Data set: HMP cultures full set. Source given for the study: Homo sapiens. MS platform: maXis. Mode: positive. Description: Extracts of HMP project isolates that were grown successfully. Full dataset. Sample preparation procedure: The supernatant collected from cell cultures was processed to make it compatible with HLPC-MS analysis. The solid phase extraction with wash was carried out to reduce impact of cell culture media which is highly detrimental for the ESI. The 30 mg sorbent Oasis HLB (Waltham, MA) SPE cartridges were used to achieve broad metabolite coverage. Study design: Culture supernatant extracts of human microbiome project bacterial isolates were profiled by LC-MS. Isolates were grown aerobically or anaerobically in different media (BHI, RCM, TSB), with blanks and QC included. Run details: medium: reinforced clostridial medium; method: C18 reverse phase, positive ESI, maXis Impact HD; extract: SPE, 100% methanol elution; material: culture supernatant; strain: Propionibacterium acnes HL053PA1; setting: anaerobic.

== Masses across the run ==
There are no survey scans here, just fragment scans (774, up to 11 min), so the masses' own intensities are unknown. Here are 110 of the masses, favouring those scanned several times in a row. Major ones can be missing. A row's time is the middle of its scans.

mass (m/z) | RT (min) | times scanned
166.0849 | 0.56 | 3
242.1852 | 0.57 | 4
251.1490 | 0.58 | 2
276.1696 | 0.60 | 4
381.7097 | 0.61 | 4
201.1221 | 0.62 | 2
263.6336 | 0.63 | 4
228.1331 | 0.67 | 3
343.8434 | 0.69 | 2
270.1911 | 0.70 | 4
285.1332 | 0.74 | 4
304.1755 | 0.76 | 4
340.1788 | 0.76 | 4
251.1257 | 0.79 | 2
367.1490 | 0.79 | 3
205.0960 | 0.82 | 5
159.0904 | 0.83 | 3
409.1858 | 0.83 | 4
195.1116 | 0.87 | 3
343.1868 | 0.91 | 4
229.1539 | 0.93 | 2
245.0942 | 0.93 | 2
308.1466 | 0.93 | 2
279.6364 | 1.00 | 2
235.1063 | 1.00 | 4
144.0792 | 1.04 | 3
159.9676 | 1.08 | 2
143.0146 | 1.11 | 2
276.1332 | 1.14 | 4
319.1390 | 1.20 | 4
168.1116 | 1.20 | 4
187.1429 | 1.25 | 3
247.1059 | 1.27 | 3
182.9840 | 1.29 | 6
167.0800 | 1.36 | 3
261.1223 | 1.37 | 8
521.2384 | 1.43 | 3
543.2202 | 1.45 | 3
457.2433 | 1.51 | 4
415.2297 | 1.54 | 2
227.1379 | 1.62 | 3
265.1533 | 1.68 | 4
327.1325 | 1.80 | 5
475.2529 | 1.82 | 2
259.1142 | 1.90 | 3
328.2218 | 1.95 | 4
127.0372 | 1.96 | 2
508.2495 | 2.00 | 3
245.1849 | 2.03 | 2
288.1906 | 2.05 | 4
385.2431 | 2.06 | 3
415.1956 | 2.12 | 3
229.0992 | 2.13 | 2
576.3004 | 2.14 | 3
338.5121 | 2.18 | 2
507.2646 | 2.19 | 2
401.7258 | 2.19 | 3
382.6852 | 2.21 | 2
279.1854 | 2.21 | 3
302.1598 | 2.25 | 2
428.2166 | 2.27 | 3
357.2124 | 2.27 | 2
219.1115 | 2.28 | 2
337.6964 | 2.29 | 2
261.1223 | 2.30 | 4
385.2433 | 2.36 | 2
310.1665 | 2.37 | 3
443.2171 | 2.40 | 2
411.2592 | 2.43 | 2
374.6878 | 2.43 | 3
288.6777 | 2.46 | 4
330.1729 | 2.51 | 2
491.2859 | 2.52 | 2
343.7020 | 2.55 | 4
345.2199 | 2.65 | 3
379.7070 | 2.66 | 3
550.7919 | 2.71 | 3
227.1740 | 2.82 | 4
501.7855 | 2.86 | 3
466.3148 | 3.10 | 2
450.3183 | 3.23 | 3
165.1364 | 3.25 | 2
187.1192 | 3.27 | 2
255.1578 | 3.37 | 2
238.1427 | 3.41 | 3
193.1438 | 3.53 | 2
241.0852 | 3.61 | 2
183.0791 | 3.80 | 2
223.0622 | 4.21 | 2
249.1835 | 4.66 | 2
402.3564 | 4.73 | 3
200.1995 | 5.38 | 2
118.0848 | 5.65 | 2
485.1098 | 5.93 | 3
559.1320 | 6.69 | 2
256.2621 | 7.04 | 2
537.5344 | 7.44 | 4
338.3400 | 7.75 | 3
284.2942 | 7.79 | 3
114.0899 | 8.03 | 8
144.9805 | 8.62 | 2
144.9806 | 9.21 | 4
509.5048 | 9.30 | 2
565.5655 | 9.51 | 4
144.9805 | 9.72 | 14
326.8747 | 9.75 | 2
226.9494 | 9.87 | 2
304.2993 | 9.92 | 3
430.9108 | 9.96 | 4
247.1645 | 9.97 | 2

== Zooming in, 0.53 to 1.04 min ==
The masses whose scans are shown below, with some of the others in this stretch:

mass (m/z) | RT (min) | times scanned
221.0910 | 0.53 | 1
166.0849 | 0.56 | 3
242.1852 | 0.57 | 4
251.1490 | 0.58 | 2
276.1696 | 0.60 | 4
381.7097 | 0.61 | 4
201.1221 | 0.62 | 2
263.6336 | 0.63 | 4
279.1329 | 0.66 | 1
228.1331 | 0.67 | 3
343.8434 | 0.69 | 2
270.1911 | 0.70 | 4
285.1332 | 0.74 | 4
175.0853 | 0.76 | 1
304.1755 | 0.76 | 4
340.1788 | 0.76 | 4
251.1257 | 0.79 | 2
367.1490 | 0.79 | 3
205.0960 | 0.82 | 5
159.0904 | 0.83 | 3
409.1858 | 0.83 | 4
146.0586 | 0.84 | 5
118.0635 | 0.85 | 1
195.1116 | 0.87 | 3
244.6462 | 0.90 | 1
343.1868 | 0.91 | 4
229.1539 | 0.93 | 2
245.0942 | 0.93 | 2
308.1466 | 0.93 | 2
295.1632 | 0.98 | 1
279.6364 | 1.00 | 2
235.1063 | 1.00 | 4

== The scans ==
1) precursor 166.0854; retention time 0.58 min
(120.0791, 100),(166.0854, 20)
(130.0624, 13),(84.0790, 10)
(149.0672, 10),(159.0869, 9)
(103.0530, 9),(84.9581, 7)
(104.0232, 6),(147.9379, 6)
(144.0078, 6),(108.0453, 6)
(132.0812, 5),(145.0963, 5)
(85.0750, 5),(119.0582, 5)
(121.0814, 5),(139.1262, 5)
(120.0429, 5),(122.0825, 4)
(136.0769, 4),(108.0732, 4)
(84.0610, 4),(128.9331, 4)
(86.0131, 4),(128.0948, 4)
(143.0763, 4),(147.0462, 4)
Tentative composition C9H12NO2+. This scan alone may not settle the call.

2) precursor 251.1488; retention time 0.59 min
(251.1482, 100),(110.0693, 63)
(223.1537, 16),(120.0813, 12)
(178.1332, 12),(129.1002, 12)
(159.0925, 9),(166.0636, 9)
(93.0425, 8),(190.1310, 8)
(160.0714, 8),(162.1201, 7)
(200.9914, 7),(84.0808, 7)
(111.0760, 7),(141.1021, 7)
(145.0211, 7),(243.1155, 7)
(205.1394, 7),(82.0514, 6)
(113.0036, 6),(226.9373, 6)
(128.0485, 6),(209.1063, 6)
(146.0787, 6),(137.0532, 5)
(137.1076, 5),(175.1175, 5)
Ion formula C12H19N4O2+; adduct and structure open. This scan alone may not settle the call.

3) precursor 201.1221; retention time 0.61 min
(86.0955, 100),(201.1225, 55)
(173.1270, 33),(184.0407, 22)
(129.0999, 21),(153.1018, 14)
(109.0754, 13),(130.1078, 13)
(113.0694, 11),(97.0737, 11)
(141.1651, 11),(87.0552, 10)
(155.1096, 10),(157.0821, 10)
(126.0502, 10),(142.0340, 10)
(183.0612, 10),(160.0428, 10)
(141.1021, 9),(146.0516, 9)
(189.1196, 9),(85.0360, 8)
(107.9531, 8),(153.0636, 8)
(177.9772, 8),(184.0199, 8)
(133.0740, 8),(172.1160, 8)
Ion C9H17N2O3+, likely [M+H]+ of C9H16N2O3; structure open. This scan alone may not settle the call.
Peak assignments:
201.1225 C9H17N2O3+ (precursor)
173.1270 C8H17N2O2+ (CO lost)
153.1018 C8H13N2O+ (CH4O2 lost)
141.1021 C7H13N2O+ (C2H4O2 lost)
113.0694 C5H9N2O+ (C4H8O2 lost)
109.0754 C6H9N2+ (C3H8O3 lost)
87.0552 C3H7N2O+
86.0955 C5H12N+
Structure candidates for C9H16N2O3 [M+H]+, most likely first:
CC(C)CC1N=C(O)C(CO)N=C1O 0.26
Cyclo-(Ile-Ser), CCC(C)C1NC(=O)C(CO)NC1=O 0.03
something else 0.71

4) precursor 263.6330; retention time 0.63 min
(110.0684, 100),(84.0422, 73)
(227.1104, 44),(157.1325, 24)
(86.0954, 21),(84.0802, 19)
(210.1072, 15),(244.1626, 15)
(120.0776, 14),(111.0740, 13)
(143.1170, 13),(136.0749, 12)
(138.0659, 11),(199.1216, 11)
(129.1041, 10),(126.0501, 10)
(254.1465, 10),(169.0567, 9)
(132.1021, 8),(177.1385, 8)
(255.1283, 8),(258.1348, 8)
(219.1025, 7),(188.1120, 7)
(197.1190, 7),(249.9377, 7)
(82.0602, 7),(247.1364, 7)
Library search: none. No confident formula.

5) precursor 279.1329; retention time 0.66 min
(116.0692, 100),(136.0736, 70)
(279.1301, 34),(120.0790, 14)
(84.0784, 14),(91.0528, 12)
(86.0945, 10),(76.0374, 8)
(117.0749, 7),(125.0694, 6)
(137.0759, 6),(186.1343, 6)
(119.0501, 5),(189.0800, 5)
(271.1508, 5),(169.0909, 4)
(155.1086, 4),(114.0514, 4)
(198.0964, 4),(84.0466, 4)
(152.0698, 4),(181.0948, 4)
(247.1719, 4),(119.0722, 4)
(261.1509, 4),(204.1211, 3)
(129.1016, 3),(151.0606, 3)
Likely tyrosyl-proline, NC(Cc1ccc(O)cc1)C(=O)N1CCCC1C(=O)O or a close isomer (C14H18N2O4, [M+H]+).
Peak assignments:
279.1301 C14H19N2O4+ (precursor)
125.0694 C6H9N2O+
116.0692 C5H10NO2+
91.0528 C7H7+
Structure candidates for C14H18N2O4 [M+H]+, most likely first:
tyrosyl-proline, NC(Cc1ccc(O)cc1)C(=O)N1CCCC1C(=O)O 0.43
something else 0.57

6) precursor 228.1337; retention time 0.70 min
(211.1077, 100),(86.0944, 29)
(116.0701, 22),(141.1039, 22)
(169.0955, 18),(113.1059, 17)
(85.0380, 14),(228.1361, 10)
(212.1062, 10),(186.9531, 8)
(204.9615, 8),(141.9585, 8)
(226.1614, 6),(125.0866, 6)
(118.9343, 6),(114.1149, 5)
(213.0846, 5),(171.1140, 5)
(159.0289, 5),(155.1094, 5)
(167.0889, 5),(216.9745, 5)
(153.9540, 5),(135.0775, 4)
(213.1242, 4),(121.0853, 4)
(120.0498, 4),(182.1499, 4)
Ion C10H18N3O3+, likely [M+H]+ of C10H17N3O3; structure open. This scan alone may not settle the call.
Peak assignments:
228.1361 C10H18N3O3+ (precursor)
211.1077 C10H15N2O3+ (NH3 lost)
169.0955 C8H13N2O2+ (C2H5NO lost)
121.0853 C5H13O3+
116.0701 C5H10NO2+
113.1059 C6H13N2+
Structure candidates for C10H17N3O3 [M+H]+, most likely first:
CC(C)CC1NC(=O)C(CC(N)=O)NC1=O 0.27
Cordycedipeptide A, CCC(C)C1NC(=O)C(CC(N)=O)NC1=O 0.11
something else 0.62

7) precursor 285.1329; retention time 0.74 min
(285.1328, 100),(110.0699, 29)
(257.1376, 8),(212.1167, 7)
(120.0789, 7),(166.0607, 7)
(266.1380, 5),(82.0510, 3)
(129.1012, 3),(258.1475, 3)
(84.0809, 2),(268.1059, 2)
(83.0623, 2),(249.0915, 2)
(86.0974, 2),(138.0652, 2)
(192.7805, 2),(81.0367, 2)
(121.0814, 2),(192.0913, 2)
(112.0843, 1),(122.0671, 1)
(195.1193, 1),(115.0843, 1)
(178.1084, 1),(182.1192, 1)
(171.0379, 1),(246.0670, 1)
[M+H]+ of C15H16N4O2; a weak lead is CYCLO(-HIS-PHE), O=C1NC(Cc2cnc[nH]2)C(=O)NC1Cc1ccccc1 or something close to it.
Peak assignments:
285.1328 C15H17N4O2+ (precursor)
268.1059 C15H14N3O2+ (NH3 lost)
257.1376 C14H17N4O+ (CO lost)
212.1167 C13H14N3+ (C2H3NO2 lost)
166.0607 C7H8N3O2+
138.0652 C6H8N3O+
110.0699 C5H8N3+
86.0974 C5H12N+
84.0809 C5H10N+

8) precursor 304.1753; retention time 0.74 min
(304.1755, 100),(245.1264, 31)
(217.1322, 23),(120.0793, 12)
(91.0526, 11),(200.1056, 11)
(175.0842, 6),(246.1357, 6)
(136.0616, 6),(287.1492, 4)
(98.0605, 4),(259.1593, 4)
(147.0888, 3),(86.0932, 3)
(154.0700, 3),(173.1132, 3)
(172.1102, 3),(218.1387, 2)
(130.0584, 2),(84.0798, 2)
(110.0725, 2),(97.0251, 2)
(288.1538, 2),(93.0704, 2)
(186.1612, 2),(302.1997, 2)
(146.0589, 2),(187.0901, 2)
Likely N=C(N)NCCCC1NC(=O)C(Cc2ccccc2)NC1=O or a close isomer (C15H21N5O2, [M+H]+).
Peak assignments:
304.1755 C15H22N5O2+ (precursor)
287.1492 C15H19N4O2+ (NH3 lost)
218.1387 C11H16N5+ (C4H6O2 lost)
217.1322 C13H17N2O+ (C2H5N3O lost)
200.1056 C13H14NO+
175.0842 C8H9N5+•
146.0589 C9H8NO+
136.0616 C5H6N5+
120.0793 C8H10N+
98.0605 C5H8NO+
93.0704 C7H9+
84.0798 C5H10N+

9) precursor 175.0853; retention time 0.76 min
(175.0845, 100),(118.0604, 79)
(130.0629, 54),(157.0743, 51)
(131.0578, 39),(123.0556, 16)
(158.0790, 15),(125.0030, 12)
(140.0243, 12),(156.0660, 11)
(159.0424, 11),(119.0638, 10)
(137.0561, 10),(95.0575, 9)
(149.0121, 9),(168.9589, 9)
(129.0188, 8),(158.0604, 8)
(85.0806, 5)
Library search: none. No confident formula. Losses from the precursor: H2O to 157.0743, CH3NO to 130.0629.

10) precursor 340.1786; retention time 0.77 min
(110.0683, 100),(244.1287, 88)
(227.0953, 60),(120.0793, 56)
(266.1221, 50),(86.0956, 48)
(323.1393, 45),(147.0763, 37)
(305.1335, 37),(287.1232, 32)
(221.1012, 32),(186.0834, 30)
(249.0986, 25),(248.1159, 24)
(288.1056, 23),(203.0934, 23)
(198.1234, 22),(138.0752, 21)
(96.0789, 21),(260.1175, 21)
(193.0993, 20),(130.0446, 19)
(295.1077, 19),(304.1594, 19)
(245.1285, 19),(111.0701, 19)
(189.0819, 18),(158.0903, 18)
Tentative composition C18H22N5O2+. This scan alone may not settle the call. Some main peaks are unassigned, so the spectrum may be mixed.

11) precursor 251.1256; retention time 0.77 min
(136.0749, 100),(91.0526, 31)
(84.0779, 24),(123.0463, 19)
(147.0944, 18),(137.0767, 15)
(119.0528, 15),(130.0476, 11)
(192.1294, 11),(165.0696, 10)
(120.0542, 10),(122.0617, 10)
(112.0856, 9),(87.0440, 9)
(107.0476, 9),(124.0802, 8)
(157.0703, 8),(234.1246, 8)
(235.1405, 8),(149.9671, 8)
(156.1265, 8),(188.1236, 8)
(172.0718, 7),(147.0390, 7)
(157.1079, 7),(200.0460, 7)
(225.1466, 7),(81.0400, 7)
Tentative composition C12H20NaO4+. The call may need more than this one scan. Some main peaks are unassigned, so the spectrum may be mixed.

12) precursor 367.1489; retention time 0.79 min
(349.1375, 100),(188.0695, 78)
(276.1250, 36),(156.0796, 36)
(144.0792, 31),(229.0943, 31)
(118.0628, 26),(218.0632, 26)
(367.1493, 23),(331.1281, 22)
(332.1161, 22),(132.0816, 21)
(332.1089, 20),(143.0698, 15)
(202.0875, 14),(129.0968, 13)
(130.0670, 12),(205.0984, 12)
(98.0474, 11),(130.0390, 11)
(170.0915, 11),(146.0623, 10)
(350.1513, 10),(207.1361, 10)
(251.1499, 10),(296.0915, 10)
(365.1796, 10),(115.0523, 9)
Ion C17H23N2O7+, likely [M+H]+ of C17H22N2O7; structure open.
Peak assignments:
367.1493 C17H23N2O7+ (precursor)
349.1375 C17H21N2O6+ (H2O lost)
331.1281 C17H19N2O5+ (2 H2O lost)
296.0915 C17H14NO4+
229.0943 C10H15NO5+•
207.1361 C13H19O2+
188.0695 C11H10NO2+
156.0796 C11H10N+
144.0792 C10H10N+
143.0698 C7H11O3+
132.0816 C9H10N+
Structure candidates for C17H22N2O7 [M+H]+, most likely first:
N-(1-Deoxy-1-fructosyl)tryptophan, O=C(O)C(Cc1c[nH]c2ccccc12)NCC1(O)OC(CO)C(O)C1O 0.09
O=C(O)C(Cc1c[nH]c2ccccc12)NCC(=O)C(O)C(O)C(O)CO 0.09
NC(Cc1c[nH]c2ccccc12)C(=O)C(=O)C(O)C(O)C(O)C(O)CO 0.07
NC(Cc1c[nH]c2ccccc12)C(=O)OC(C=O)C(O)C(O)C(O)CO 0.04
NC(Cc1c[nH]c2ccccc12)C(=O)OCC(O)C(O)C(O)C(=O)CO 0.04
something else 0.67

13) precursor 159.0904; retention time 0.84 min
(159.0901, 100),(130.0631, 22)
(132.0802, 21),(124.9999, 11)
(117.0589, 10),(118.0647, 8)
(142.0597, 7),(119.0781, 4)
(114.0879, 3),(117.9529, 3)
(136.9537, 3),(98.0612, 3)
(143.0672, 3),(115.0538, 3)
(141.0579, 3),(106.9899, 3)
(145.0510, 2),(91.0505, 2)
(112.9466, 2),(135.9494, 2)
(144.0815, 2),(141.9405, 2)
Tentative composition C10H11N2+.

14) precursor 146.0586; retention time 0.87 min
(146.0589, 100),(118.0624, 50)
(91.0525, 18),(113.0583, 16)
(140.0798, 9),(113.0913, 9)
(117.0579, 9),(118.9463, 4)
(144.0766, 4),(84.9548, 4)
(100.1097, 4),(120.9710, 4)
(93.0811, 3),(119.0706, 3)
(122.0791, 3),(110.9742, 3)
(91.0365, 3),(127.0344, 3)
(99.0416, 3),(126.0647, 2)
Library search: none. No confident formula. Losses from the precursor: CO to 118.0624.

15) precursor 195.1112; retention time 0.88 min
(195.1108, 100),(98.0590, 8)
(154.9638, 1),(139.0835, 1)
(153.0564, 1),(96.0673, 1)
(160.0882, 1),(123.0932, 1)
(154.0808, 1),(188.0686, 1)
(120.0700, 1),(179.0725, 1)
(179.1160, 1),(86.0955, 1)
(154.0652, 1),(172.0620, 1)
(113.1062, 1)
Ion formula C10H15N2O2+; adduct and structure open. This scan alone may not settle the call.

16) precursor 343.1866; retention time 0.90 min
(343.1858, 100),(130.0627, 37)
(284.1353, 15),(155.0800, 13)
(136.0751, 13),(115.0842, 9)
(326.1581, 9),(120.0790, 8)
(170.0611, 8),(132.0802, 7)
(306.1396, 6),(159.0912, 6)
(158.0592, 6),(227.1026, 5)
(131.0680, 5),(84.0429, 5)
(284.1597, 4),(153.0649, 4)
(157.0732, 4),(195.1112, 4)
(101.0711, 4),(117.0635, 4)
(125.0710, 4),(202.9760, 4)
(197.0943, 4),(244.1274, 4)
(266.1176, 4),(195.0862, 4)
Ion formula C17H23N6O2+; adduct and structure open. Class: Indoles and derivatives. This scan alone may not settle the call.
Peak assignments:
343.1858 C17H23N6O2+ (precursor)
326.1581 C17H20N5O2+ (NH3 lost)
284.1353 C14H16N6O+•
227.1026 C11H11N6+
195.0862 C8H11N4O2+
159.0912 C10H11N2+
158.0592 C10H8NO+
153.0649 C7H9N2O2+
136.0751 C8H10NO+
132.0802 C9H10N+
125.0710 C6H9N2O+
101.0711 C4H9N2O+

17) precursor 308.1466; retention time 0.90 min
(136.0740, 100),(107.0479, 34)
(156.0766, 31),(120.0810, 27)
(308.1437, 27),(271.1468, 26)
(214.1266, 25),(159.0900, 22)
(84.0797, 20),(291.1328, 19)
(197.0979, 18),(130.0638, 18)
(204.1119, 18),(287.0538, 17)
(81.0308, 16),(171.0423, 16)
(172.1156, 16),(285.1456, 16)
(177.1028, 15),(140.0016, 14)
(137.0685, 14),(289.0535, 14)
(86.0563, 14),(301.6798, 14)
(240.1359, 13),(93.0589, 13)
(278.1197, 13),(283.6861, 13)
Tentative composition C16H22NO5+. This scan alone may not settle the call.

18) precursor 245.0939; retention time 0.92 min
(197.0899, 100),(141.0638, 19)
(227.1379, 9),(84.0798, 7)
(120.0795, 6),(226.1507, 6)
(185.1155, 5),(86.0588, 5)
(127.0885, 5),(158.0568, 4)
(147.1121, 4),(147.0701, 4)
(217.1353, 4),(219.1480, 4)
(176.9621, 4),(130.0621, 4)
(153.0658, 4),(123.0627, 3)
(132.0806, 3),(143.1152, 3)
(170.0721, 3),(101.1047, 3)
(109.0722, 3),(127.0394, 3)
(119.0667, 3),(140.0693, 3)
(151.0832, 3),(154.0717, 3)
Tentative composition C10H17N2O3S+. This scan alone may not settle the call. Some main peaks are unassigned, so the spectrum may be mixed.

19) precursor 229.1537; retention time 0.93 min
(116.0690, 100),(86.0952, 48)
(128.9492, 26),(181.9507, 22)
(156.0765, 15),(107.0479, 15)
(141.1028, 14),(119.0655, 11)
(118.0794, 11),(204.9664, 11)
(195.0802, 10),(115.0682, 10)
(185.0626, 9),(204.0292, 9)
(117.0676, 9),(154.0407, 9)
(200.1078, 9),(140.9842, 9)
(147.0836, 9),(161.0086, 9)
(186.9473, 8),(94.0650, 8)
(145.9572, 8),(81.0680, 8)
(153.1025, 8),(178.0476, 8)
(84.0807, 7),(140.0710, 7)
Ion formula C11H21N2O3+; adduct and structure open. This scan alone may not settle the call. Some main peaks are unassigned, so the spectrum may be mixed.

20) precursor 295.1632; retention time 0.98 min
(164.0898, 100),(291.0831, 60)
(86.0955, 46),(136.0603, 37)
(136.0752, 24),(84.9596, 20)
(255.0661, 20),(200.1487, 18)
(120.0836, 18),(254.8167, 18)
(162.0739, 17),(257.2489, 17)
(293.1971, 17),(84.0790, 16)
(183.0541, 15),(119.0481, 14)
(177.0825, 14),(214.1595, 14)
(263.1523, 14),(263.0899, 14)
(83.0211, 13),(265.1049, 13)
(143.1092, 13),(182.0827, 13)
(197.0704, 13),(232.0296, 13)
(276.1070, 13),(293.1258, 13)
Ion formula C15H23N2O4+; adduct and structure open. This scan alone may not settle the call. Some main peaks are unassigned, so the spectrum may be mixed.

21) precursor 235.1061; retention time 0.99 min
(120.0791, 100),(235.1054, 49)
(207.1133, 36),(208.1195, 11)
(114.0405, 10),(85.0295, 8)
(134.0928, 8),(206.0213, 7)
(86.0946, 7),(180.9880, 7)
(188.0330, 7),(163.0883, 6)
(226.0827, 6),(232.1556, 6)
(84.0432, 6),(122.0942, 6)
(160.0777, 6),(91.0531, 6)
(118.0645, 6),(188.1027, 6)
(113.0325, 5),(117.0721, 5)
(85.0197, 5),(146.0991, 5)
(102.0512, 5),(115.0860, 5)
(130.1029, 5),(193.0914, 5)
Ion formula C12H15N2O3+; adduct and structure open. This scan alone may not settle the call.

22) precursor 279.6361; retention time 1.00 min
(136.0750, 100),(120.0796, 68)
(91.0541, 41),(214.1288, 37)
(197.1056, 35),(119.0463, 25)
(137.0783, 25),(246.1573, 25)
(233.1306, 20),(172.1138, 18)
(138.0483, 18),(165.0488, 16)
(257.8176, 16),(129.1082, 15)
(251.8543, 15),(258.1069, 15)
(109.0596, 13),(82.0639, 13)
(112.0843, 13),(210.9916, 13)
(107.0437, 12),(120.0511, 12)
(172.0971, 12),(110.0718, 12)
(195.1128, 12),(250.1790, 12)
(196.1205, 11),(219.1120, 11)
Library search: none. No confident formula.

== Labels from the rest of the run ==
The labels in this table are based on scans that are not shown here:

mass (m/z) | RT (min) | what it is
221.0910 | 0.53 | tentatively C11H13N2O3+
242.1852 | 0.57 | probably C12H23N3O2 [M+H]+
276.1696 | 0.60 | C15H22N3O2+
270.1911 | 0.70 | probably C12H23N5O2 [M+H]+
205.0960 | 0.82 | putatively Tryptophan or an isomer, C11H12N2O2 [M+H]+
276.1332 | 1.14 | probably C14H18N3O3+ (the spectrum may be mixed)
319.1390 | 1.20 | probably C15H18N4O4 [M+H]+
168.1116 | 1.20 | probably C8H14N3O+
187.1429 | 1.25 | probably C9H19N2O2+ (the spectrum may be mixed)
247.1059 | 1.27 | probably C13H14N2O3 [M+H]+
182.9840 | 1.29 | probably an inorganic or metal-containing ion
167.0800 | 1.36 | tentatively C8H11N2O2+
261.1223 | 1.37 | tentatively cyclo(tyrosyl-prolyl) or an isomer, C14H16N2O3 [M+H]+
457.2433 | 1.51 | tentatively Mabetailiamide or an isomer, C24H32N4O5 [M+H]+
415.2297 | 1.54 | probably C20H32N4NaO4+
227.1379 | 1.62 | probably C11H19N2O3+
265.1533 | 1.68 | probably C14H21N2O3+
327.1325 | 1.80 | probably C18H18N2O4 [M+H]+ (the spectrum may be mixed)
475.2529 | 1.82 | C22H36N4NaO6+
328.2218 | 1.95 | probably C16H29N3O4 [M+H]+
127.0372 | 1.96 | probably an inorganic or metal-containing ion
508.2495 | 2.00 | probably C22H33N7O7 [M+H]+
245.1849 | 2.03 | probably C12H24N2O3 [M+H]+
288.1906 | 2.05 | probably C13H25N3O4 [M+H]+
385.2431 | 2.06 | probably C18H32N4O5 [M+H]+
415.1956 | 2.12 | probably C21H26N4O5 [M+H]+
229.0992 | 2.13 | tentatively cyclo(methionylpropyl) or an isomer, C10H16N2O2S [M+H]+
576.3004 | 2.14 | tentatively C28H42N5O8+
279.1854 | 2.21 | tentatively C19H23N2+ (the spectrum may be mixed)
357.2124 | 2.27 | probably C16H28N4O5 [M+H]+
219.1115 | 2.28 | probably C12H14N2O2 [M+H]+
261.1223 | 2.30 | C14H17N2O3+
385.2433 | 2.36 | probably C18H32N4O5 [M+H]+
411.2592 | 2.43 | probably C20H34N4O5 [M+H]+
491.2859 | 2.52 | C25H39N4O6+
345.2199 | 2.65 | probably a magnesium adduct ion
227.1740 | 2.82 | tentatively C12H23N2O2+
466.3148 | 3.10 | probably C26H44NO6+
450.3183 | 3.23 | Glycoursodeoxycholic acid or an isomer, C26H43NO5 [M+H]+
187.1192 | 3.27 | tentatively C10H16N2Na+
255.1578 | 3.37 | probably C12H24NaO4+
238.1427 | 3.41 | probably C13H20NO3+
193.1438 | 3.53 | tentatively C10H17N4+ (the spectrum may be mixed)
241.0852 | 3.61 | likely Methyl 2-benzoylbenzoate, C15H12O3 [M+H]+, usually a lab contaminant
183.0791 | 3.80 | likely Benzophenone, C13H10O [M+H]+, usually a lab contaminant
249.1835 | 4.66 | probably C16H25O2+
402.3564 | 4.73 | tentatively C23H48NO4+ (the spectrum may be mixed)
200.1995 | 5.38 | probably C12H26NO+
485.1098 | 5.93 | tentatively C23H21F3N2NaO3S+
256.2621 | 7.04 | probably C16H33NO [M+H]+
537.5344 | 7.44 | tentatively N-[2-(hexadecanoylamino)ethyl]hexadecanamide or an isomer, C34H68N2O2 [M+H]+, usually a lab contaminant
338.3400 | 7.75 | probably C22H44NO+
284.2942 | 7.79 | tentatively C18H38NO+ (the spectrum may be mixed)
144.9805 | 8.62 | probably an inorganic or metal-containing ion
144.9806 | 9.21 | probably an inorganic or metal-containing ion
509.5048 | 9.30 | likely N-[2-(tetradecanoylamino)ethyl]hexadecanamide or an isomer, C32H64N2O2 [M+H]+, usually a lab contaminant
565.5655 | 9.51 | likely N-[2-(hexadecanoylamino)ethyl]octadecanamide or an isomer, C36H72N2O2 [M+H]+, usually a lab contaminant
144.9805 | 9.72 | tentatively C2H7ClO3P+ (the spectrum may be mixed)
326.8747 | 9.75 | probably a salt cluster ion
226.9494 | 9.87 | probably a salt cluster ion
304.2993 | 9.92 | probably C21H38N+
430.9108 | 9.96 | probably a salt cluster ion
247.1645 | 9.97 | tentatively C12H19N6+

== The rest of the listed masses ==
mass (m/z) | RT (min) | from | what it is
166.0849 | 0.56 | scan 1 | tentatively C9H12NO2+
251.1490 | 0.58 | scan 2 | probably C12H19N4O2+
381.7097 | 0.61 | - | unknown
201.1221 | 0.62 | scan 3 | probably C9H16N2O3 [M+H]+
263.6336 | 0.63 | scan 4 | unknown
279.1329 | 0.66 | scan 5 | likely tyrosyl-proline or an isomer, C14H18N2O4 [M+H]+
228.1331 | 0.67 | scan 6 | probably C10H17N3O3 [M+H]+
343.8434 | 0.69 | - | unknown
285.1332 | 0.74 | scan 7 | tentatively CYCLO(-HIS-PHE) or an isomer, C15H16N4O2 [M+H]+
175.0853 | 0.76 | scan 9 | unknown
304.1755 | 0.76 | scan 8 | likely N=C(N)NCCCC1NC(=O)C(Cc2ccccc2)NC1=O or an isomer, C15H21N5O2 [M+H]+
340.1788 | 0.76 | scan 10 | tentatively C18H22N5O2+ (the spectrum may be mixed)
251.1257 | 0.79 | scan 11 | tentatively C12H20NaO4+ (the spectrum may be mixed)
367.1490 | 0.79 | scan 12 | probably C17H22N2O7 [M+H]+
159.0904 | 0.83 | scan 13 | tentatively C10H11N2+
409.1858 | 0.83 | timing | probably [2M+H]+ of the molecule that gives 205.0960 (putatively Tryptophan or an isomer)
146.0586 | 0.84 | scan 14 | unknown
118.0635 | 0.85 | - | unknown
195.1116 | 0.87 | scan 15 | probably C10H15N2O2+
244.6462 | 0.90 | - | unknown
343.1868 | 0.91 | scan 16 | probably C17H23N6O2+
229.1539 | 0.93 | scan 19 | probably C11H21N2O3+ (the spectrum may be mixed)
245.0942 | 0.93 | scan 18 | tentatively C10H17N2O3S+ (the spectrum may be mixed)
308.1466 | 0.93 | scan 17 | tentatively C16H22NO5+
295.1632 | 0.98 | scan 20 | probably C15H23N2O4+ (the spectrum may be mixed)
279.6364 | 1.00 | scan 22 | unknown
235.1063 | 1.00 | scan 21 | probably C12H15N2O3+
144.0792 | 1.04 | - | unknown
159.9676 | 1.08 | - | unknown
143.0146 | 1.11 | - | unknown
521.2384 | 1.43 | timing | probably [2M+H]+ of the molecule that gives 261.1223 (tentatively cyclo(tyrosyl-prolyl) or an isomer)
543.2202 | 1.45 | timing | probably [2M+Na]+ of the molecule that gives 261.1223 (tentatively cyclo(tyrosyl-prolyl) or an isomer)
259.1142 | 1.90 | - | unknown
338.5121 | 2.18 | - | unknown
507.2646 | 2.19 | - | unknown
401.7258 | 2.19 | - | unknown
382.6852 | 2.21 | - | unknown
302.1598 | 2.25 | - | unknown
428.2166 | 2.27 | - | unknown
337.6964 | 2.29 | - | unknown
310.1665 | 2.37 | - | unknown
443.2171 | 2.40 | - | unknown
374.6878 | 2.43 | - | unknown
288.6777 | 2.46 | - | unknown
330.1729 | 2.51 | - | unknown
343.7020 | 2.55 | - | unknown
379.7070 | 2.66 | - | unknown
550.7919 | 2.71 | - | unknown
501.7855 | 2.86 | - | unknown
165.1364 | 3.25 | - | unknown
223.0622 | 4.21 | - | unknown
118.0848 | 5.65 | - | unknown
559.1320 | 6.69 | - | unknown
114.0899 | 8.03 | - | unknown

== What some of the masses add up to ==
- At 0.82 min, 2 masses probably come from one molecule, putatively Tryptophan or an isomer (C11H12N2O2): 205.0960 [M+H]+ and 409.1858 [2M+H]+.
- At 1.37 min, 3 masses probably come from one molecule, tentatively cyclo(tyrosyl-prolyl) or an isomer (C14H16N2O3): 261.1223 [M+H]+, 521.2384 [2M+H]+ and 543.2202 [2M+Na]+.